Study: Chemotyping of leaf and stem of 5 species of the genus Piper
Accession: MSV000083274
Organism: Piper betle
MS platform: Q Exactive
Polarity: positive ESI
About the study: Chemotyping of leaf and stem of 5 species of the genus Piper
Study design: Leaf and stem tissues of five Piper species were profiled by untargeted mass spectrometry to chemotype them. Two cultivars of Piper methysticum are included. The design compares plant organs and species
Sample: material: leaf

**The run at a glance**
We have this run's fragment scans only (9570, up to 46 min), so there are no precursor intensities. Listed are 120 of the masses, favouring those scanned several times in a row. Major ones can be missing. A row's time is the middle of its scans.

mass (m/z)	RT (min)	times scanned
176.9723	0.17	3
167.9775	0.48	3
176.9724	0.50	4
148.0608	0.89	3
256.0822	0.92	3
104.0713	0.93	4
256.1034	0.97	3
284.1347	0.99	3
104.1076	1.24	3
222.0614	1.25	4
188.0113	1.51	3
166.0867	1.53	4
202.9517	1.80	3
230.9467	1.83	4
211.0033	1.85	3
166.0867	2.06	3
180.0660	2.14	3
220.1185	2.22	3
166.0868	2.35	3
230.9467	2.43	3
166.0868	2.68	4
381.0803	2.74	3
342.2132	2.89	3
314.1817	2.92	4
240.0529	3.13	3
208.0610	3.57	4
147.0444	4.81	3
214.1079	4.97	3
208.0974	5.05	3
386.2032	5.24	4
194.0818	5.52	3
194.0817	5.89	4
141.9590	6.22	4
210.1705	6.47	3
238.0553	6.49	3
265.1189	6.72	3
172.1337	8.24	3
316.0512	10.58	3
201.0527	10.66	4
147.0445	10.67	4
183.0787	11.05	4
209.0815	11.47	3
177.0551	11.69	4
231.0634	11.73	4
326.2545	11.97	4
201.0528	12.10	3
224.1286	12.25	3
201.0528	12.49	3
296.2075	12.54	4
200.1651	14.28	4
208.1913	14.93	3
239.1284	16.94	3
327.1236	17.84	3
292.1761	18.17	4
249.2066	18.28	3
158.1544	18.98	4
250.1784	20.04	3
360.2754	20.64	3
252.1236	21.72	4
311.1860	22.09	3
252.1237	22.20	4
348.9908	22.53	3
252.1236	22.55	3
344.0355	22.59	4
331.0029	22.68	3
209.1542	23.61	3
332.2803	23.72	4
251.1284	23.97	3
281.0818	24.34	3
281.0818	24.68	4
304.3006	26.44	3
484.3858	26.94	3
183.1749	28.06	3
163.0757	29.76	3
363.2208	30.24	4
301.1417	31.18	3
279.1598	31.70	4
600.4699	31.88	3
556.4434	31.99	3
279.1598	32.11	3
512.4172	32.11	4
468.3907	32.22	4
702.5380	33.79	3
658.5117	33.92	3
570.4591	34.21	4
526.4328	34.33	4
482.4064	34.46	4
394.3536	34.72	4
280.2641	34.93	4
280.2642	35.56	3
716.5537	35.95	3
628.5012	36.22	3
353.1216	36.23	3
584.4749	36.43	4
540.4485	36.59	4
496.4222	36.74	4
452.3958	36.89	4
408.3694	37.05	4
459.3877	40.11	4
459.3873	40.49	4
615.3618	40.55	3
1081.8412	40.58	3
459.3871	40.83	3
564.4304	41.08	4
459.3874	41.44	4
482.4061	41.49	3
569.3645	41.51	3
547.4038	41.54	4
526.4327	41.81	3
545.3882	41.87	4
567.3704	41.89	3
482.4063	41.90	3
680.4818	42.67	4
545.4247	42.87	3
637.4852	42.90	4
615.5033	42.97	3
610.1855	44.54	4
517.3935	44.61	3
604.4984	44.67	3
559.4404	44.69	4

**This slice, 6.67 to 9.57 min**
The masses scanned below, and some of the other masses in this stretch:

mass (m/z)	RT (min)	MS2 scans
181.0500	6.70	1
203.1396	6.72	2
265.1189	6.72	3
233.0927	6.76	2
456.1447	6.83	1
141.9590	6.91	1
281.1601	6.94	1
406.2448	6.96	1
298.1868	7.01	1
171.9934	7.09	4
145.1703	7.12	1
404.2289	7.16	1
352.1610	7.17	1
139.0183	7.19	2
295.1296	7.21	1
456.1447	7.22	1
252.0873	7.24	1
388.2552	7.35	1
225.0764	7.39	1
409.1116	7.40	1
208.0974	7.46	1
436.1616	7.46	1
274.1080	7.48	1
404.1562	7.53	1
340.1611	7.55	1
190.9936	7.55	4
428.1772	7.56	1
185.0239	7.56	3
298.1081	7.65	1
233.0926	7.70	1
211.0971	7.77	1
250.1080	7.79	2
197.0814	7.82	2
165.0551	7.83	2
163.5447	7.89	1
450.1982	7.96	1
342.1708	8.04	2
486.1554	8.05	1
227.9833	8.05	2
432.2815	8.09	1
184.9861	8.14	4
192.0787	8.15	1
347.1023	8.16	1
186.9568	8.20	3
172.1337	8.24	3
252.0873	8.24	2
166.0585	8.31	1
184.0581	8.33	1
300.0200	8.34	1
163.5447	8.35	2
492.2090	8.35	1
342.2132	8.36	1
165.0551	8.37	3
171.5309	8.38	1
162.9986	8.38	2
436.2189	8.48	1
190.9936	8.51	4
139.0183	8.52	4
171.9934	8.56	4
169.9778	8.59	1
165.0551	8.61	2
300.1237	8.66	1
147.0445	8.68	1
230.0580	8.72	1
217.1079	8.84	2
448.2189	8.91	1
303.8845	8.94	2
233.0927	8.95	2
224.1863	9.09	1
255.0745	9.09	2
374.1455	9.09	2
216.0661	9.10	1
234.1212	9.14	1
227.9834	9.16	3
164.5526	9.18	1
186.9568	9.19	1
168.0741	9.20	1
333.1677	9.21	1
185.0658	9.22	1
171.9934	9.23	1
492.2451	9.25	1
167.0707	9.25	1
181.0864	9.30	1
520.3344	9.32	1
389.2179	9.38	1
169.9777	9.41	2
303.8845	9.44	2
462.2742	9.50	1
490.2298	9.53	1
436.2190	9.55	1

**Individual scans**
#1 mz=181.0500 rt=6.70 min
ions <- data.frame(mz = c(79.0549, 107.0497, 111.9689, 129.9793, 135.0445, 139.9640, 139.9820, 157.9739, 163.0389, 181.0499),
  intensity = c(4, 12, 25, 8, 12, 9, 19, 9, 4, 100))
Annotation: Tentative composition C9H9O4+.

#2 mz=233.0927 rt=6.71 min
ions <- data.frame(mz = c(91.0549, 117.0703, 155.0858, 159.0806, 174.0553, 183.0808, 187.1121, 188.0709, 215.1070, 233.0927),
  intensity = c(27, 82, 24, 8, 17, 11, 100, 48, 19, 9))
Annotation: Tentative composition C12H13N2O3+.
Peak assignments: m/z 233.0927 C12H13N2O3+ (precursor) | m/z 188.0709 C11H10NO2+ (loss of CH3NO) | m/z 174.0553 C10H8NO2+ (loss of C2H5NO) | m/z 159.0806 C11H11O+ (loss of CH2N2O2) | m/z 117.0703 C9H9+ | m/z 91.0549 C7H7+

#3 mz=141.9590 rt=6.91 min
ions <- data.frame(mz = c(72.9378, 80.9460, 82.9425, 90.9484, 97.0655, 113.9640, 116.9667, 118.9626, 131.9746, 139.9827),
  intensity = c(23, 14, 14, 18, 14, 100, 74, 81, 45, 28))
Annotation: Likely inorganic or metal-containing ion.

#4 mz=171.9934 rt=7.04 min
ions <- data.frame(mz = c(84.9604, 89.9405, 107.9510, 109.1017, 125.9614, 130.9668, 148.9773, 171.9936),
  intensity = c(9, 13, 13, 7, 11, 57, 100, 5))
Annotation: Likely inorganic or metal-containing ion.

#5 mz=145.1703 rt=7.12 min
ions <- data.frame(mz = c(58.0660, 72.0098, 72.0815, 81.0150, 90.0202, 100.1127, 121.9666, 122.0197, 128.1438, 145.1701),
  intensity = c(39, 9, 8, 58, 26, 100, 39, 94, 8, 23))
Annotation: C8H21N2+; most likely C8H20N2 as [M+H]+. No structure assigned. Much of the strong signal is not assigned to this ion.

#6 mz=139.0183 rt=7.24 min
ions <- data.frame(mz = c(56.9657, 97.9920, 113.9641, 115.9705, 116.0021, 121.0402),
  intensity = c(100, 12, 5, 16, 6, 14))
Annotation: Reads as calcium adduct ion (CaC4H7N2O+). A better scan would help confirm this.

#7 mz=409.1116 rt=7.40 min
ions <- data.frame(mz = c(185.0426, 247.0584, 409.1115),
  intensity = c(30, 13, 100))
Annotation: C17H22NaO10+; most likely C17H22O10 as [M+Na]+. No structure assigned.
Peak assignments: m/z 409.1115 C17H22NaO10+ (precursor) | m/z 247.0584 C11H12NaO5+ | m/z 185.0426 C6H10NaO5+
Structure candidates for C17H22O10 [M+Na]+, most likely first: COc1cc(C=CC(=O)O)c(OC2OC(CO)C(O)C(O)C2O)cc1OC (0.06) | COOc1ccc(C=CC(=O)OC2OC(CO)C(O)C(O)C2O)cc1OC (0.04) | none of these (0.90)

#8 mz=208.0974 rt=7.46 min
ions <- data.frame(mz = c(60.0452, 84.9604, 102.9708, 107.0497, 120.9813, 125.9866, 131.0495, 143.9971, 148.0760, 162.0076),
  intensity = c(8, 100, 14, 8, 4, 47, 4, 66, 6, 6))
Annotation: Reads as calcium adduct ion (CaC5H18N3O3+).

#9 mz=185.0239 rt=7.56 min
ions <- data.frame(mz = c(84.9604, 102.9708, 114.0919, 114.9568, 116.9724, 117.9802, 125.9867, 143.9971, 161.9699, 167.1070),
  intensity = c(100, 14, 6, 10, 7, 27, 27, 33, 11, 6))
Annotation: Likely inorganic or metal-containing ion.

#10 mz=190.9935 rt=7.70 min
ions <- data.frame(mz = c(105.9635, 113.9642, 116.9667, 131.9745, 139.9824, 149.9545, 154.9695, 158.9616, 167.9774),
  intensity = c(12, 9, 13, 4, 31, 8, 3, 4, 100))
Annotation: Likely inorganic or metal-containing ion.

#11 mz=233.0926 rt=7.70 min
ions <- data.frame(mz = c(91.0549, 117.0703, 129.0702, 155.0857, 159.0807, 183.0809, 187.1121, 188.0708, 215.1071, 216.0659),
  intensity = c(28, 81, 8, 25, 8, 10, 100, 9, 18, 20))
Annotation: Tentative composition C12H13N2O3+.

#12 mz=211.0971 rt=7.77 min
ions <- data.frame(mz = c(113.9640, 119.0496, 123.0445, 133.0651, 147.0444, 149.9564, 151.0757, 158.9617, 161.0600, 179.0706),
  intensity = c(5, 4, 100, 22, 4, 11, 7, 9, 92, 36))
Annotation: C11H15O4+; most likely C11H14O4 as [M+H]+. No structure assigned.
Peak assignments: m/z 179.0706 C10H11O3+ (loss of CH4O) | m/z 161.0600 C10H9O2+ | m/z 151.0757 C9H11O2+ (loss of C2H4O2) | m/z 147.0444 C9H7O2+ | m/z 133.0651 C9H9O+ (loss of C2H6O3) | m/z 123.0445 C7H7O2+ (loss of C4H8O2) | m/z 119.0496 C8H7O+ (loss of C3H8O3)
Structure candidates for C11H14O4 [M+H]+, most likely first: methyl 4-(3,4-dihydroxyphenyl)butanoate, COC(=O)CCCc1ccc(O)c(O)c1 (0.16) | none of these (0.84)

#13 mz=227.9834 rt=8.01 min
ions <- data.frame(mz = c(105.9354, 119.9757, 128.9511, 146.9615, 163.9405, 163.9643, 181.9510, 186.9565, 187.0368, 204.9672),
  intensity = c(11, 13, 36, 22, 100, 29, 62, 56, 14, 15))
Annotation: Likely inorganic or metal-containing ion.

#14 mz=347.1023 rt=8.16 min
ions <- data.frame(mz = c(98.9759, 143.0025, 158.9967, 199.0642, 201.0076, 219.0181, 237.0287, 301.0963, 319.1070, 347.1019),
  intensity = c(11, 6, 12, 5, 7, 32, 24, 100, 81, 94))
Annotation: Likely metal adduct ion.

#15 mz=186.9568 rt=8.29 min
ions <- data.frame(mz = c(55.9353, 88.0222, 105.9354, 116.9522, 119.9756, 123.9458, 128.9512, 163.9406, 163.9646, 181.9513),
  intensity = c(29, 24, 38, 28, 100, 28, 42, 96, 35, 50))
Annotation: Likely inorganic or metal-containing ion.

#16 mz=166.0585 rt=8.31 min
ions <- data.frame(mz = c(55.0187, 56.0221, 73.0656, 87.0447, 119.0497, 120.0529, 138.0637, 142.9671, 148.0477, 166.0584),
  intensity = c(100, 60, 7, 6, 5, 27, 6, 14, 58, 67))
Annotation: The ion is C9H9O3+. The selected precursor is its M+1 isotope peak.

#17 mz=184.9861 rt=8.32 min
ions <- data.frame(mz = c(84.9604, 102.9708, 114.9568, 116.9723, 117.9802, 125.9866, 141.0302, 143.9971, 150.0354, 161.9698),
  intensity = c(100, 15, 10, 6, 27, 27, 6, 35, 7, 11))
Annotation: Likely inorganic or metal-containing ion.

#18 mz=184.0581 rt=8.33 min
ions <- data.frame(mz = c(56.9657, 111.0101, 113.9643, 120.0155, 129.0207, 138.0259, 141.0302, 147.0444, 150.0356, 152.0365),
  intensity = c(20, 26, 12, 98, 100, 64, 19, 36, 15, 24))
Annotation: Tentative composition C6H11NNaO4+. This spectrum alone may not be enough to confirm it. Much of the strong signal is not assigned to this ion.

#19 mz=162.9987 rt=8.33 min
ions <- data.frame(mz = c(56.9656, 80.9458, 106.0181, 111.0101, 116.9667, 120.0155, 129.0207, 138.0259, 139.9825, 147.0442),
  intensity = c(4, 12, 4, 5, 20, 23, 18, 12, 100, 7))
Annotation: Likely inorganic or metal-containing ion. A better scan would help confirm this.

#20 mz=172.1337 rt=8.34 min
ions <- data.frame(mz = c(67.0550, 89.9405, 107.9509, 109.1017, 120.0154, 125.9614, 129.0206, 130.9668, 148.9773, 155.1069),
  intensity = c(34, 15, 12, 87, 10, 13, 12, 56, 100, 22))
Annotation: C9H18NO2+; most likely C9H14O2 as [M+NH4]+. No structure assigned. Much of the strong signal is not assigned to this ion.

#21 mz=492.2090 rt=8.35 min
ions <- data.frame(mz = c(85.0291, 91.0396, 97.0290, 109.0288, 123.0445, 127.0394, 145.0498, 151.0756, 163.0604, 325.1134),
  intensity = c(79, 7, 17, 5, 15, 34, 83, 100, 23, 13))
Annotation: [M+NH4]+ of C21H30O12; probably C=CCc1ccc(OC2OC(COC3OC(CO)C(O)C(O)C3O)C(O)C(O)C2O)c(O)c1 or a near isomer. Class: Organooxygen compounds.
Peak assignments: m/z 325.1134 C12H21O10+ | m/z 163.0604 C6H11O5+ | m/z 151.0756 C9H11O2+ | m/z 145.0498 C6H9O4+ | m/z 127.0394 C6H7O3+ | m/z 123.0445 C7H7O2+ | m/z 109.0288 C6H5O2+ | m/z 97.0290 C5H5O2+ | m/z 91.0396 C3H7O3+ | m/z 85.0291 C4H5O2+

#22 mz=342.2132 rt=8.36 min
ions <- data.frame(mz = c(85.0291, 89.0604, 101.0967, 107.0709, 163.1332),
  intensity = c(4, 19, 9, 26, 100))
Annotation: [M+NH4]+ of C14H28O8; probably CCCCOCCOCCOC1OC(CO)C(O)C(O)C1O or a near isomer. Class: Organooxygen compounds.
Peak assignments: m/z 163.1332 C8H19O3+ | m/z 107.0709 C4H11O3+ | m/z 101.0967 C6H13O+ | m/z 89.0604 C4H9O2+ | m/z 85.0291 C4H5O2+

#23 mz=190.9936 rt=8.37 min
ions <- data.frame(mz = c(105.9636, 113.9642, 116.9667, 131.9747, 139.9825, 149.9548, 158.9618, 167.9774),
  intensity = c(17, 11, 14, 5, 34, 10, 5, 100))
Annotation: Likely inorganic or metal-containing ion.

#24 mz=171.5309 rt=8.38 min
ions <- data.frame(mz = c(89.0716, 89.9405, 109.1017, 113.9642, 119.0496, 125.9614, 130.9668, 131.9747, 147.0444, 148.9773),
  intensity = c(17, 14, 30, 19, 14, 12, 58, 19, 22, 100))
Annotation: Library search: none. Formula: undetermined.

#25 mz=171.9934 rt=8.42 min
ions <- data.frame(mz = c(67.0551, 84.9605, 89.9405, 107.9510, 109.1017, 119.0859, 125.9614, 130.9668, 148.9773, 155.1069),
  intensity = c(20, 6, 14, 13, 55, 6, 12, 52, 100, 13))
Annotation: Reads as iron adduct ion (FeC4H8N2O2+).

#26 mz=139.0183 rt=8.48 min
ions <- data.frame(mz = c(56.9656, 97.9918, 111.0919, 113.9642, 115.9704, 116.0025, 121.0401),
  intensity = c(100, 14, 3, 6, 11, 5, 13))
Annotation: Reads as calcium adduct ion (CaC4H7N2O+). A better scan would help confirm this.

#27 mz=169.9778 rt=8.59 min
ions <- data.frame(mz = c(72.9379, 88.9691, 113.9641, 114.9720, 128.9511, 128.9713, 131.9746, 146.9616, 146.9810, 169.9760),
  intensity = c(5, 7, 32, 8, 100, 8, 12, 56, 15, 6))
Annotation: Likely inorganic or metal-containing ion.

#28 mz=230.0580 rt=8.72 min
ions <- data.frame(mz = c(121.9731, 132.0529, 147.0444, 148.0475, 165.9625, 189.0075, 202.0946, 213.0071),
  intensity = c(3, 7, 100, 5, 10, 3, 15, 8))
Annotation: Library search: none. Candidate ion formulas, none certain: C9H13NO4P+, score 0.10.

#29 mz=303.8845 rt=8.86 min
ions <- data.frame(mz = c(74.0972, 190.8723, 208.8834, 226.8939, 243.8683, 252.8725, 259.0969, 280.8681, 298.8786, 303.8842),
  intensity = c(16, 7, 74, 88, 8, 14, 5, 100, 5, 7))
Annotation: Likely inorganic or metal-containing ion.

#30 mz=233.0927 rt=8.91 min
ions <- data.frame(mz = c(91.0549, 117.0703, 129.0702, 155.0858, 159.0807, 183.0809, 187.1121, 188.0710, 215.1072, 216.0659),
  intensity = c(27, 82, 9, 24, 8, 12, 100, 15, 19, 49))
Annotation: Tentative composition C12H13N2O3+.
Peak assignments: m/z 216.0659 C12H10NO3+ (loss of NH3) | m/z 188.0710 C11H10NO2+ (loss of CH3NO) | m/z 159.0807 C11H11O+ (loss of CH2N2O2) | m/z 129.0702 C10H9+ | m/z 117.0703 C9H9+ | m/z 91.0549 C7H7+

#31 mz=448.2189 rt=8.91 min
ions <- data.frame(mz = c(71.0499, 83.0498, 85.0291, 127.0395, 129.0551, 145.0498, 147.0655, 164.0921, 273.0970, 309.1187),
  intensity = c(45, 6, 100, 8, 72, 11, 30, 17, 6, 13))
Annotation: Tentatively CC1OC(OC2C(O)C(CO)OC(OCCc3ccccc3)C2O)C(O)C(O)C1O or a related isomer (C20H30O10, [M+NH4]+). Class: Organooxygen compounds.
Peak assignments: m/z 309.1187 C12H21O9+ | m/z 273.0970 C12H17O7+ | m/z 164.0921 C6H14NO4+ | m/z 147.0655 C6H11O4+ | m/z 145.0498 C6H9O4+ | m/z 129.0551 C6H9O3+ | m/z 127.0395 C6H7O3+ | m/z 85.0291 C4H5O2+ | m/z 83.0498 C5H7O+ | m/z 71.0499 C4H7O+

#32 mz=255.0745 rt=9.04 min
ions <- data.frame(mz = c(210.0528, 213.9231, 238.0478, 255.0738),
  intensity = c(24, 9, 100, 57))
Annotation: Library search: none. Candidate ion formulas, none certain: C7H16N2O6P+, score 0.76; C12H12N2NaO3+, score 0.15. If right, neutral C7H15N2O6P, [M+H]+. Under C7H16N2O6P+: assigned product ions: 238.0478 C7H13NO6P+, 210.0528 C6H13NO5P+. Mass differences fit NH3 to 238.0478, CH3NO to 210.0528.

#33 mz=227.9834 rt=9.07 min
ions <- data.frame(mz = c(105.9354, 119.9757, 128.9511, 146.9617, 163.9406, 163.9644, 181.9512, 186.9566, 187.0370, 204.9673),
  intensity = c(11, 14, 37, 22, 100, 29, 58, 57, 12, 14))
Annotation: Likely inorganic or metal-containing ion.

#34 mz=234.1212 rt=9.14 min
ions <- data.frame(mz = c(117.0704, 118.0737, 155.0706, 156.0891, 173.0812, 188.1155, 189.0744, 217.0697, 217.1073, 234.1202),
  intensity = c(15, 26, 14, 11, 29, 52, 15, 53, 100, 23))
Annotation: The ion is C14H17O3+. The selected precursor is its M+1 isotope peak.

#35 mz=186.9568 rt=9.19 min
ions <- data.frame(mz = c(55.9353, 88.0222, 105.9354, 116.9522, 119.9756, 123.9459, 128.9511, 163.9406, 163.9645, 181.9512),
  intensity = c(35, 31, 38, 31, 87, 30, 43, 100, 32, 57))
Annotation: Likely inorganic or metal-containing ion.

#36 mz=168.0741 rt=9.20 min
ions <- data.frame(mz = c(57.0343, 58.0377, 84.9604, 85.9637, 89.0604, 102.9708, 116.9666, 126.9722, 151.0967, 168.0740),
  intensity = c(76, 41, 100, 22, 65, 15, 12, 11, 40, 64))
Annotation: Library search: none. Formula: undetermined. Low-mass fragments fit 89.0604 C4H9O2+.

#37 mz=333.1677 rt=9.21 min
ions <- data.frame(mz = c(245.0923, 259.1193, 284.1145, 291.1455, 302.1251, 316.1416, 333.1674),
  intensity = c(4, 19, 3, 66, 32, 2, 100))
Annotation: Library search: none. Candidate ion formulas, none certain: C15H29N2O2S2+, score 0.36. Mass differences fit CH5N to 302.1251.

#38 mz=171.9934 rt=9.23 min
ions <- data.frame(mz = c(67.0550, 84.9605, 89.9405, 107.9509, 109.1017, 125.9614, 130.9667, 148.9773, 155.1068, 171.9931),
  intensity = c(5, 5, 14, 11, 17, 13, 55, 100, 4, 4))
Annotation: Likely inorganic or metal-containing ion.

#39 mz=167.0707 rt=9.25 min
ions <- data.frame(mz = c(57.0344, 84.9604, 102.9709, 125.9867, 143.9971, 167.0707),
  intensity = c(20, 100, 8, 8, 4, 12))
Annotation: Tentative composition C9H11O3+. Possibly formed in the source. Much of the strong signal is not assigned to this ion.

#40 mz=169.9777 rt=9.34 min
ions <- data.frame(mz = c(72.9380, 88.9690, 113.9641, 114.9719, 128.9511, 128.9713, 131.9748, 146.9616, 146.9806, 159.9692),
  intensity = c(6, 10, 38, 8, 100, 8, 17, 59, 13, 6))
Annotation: Likely inorganic or metal-containing ion.

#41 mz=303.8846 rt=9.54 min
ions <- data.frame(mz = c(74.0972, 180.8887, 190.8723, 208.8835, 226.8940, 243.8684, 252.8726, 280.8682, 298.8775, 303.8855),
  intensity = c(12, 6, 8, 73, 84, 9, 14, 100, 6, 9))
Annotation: Likely inorganic or metal-containing ion.

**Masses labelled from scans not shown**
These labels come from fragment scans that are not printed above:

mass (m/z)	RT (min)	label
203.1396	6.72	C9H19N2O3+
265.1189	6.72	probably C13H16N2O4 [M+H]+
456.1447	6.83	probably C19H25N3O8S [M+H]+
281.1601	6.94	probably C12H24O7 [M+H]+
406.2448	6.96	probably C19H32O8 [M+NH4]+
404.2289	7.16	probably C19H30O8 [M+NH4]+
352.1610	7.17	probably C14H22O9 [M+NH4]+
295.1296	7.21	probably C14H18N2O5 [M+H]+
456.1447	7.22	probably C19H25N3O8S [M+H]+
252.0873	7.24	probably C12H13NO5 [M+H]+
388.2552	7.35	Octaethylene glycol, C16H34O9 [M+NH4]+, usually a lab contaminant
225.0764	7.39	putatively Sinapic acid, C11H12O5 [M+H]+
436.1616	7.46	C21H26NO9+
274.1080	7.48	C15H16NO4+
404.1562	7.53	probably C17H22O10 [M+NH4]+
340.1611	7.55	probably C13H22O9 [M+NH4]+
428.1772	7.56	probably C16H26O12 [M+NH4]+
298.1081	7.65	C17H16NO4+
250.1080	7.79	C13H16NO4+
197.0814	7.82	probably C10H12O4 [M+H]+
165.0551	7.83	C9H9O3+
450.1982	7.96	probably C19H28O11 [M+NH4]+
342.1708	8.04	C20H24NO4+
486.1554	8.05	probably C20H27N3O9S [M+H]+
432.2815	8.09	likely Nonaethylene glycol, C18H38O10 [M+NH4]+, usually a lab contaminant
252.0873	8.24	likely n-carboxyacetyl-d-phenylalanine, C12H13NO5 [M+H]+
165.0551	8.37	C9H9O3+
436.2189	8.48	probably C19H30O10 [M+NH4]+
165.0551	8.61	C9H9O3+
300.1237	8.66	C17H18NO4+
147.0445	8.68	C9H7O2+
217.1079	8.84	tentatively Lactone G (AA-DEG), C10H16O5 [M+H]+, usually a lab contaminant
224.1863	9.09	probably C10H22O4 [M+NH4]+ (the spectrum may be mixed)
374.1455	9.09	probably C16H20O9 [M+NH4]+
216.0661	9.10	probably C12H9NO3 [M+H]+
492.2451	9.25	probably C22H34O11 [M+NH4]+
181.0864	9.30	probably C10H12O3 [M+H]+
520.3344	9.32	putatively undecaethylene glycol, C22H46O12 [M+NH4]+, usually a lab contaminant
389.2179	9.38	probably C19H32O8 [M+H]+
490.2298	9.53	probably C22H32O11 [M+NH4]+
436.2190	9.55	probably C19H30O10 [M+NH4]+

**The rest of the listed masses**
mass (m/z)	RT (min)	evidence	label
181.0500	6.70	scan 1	tentatively C9H9O4+
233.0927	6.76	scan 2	tentatively C12H13N2O3+
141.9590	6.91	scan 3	probably an inorganic or metal-containing ion
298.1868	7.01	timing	probably [M+NH4]+ of the molecule that gives 281.1601 (C12H24O7)
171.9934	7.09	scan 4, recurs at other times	probably an inorganic or metal-containing ion (perhaps background, or a peak's tail)
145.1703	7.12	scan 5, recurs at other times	probably C8H20N2 [M+H]+ (the spectrum may be mixed) (perhaps background, or a peak's tail)
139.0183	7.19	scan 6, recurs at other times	probably a calcium adduct ion (perhaps background, or a peak's tail)
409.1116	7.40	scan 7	probably C17H22O10 [M+Na]+
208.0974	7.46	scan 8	probably a calcium adduct ion
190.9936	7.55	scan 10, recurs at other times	probably an inorganic or metal-containing ion (perhaps background, or a peak's tail)
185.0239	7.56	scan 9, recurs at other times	probably an inorganic or metal-containing ion (perhaps background, or a peak's tail)
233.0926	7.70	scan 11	tentatively C12H13N2O3+
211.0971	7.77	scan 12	probably C11H14O4 [M+H]+
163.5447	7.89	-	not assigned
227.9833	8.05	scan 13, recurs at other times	probably an inorganic or metal-containing ion (perhaps background, or a peak's tail)
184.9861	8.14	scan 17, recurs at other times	probably an inorganic or metal-containing ion (perhaps background, or a peak's tail)
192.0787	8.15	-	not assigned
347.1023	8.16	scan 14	probably a metal adduct ion
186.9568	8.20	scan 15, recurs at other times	probably an inorganic or metal-containing ion (perhaps background, or a peak's tail)
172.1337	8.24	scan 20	probably C9H14O2 [M+NH4]+ (the spectrum may be mixed)
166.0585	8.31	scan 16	perhaps an isotope peak of C9H9O3+
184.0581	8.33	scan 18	tentatively C6H11NNaO4+ (the spectrum may be mixed)
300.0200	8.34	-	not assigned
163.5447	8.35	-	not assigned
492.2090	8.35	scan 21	likely C=CCc1ccc(OC2OC(COC3OC(CO)C(O)C(O)C3O)C(O)C(O)C2O)c(O)c1 or an isomer, C21H30O12 [M+NH4]+
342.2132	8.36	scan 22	likely CCCCOCCOCCOC1OC(CO)C(O)C(O)C1O or an isomer, C14H28O8 [M+NH4]+, usually a lab contaminant
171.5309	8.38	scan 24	not assigned
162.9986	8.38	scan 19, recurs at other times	probably an inorganic or metal-containing ion (perhaps background, or a peak's tail)
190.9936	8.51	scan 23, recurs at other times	probably an inorganic or metal-containing ion (perhaps background, or a peak's tail)
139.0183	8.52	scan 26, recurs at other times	probably a calcium adduct ion (perhaps background, or a peak's tail)
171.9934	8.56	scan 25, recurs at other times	probably an iron adduct ion (perhaps background, or a peak's tail)
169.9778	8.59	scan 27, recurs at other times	probably an inorganic or metal-containing ion (perhaps background, or a peak's tail)
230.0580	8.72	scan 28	not assigned
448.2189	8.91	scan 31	tentatively CC1OC(OC2C(O)C(CO)OC(OCCc3ccccc3)C2O)C(O)C(O)C1O or an isomer, C20H30O10 [M+NH4]+
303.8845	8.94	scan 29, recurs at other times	probably an inorganic or metal-containing ion (perhaps background, or a peak's tail)
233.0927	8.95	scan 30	tentatively C12H13N2O3+
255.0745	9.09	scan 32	not assigned
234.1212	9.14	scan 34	perhaps an isotope peak of C14H17O3+
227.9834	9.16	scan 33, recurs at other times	probably an inorganic or metal-containing ion (perhaps background, or a peak's tail)
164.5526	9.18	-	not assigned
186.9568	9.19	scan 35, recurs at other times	probably an inorganic or metal-containing ion (perhaps background, or a peak's tail)
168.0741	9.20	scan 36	not assigned
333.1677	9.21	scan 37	not assigned
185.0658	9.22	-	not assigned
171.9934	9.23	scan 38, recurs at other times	probably an inorganic or metal-containing ion (perhaps background, or a peak's tail)
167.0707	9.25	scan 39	tentatively C9H11O3+ (the spectrum may be mixed)
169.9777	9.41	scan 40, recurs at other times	probably an inorganic or metal-containing ion (perhaps background, or a peak's tail)
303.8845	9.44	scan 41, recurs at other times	probably an inorganic or metal-containing ion (perhaps background, or a peak's tail)
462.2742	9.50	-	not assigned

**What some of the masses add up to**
- At 6.94 min, 2 masses probably come from one molecule, C12H24O7: 281.1601 [M+H]+ and 298.1868 [M+NH4]+.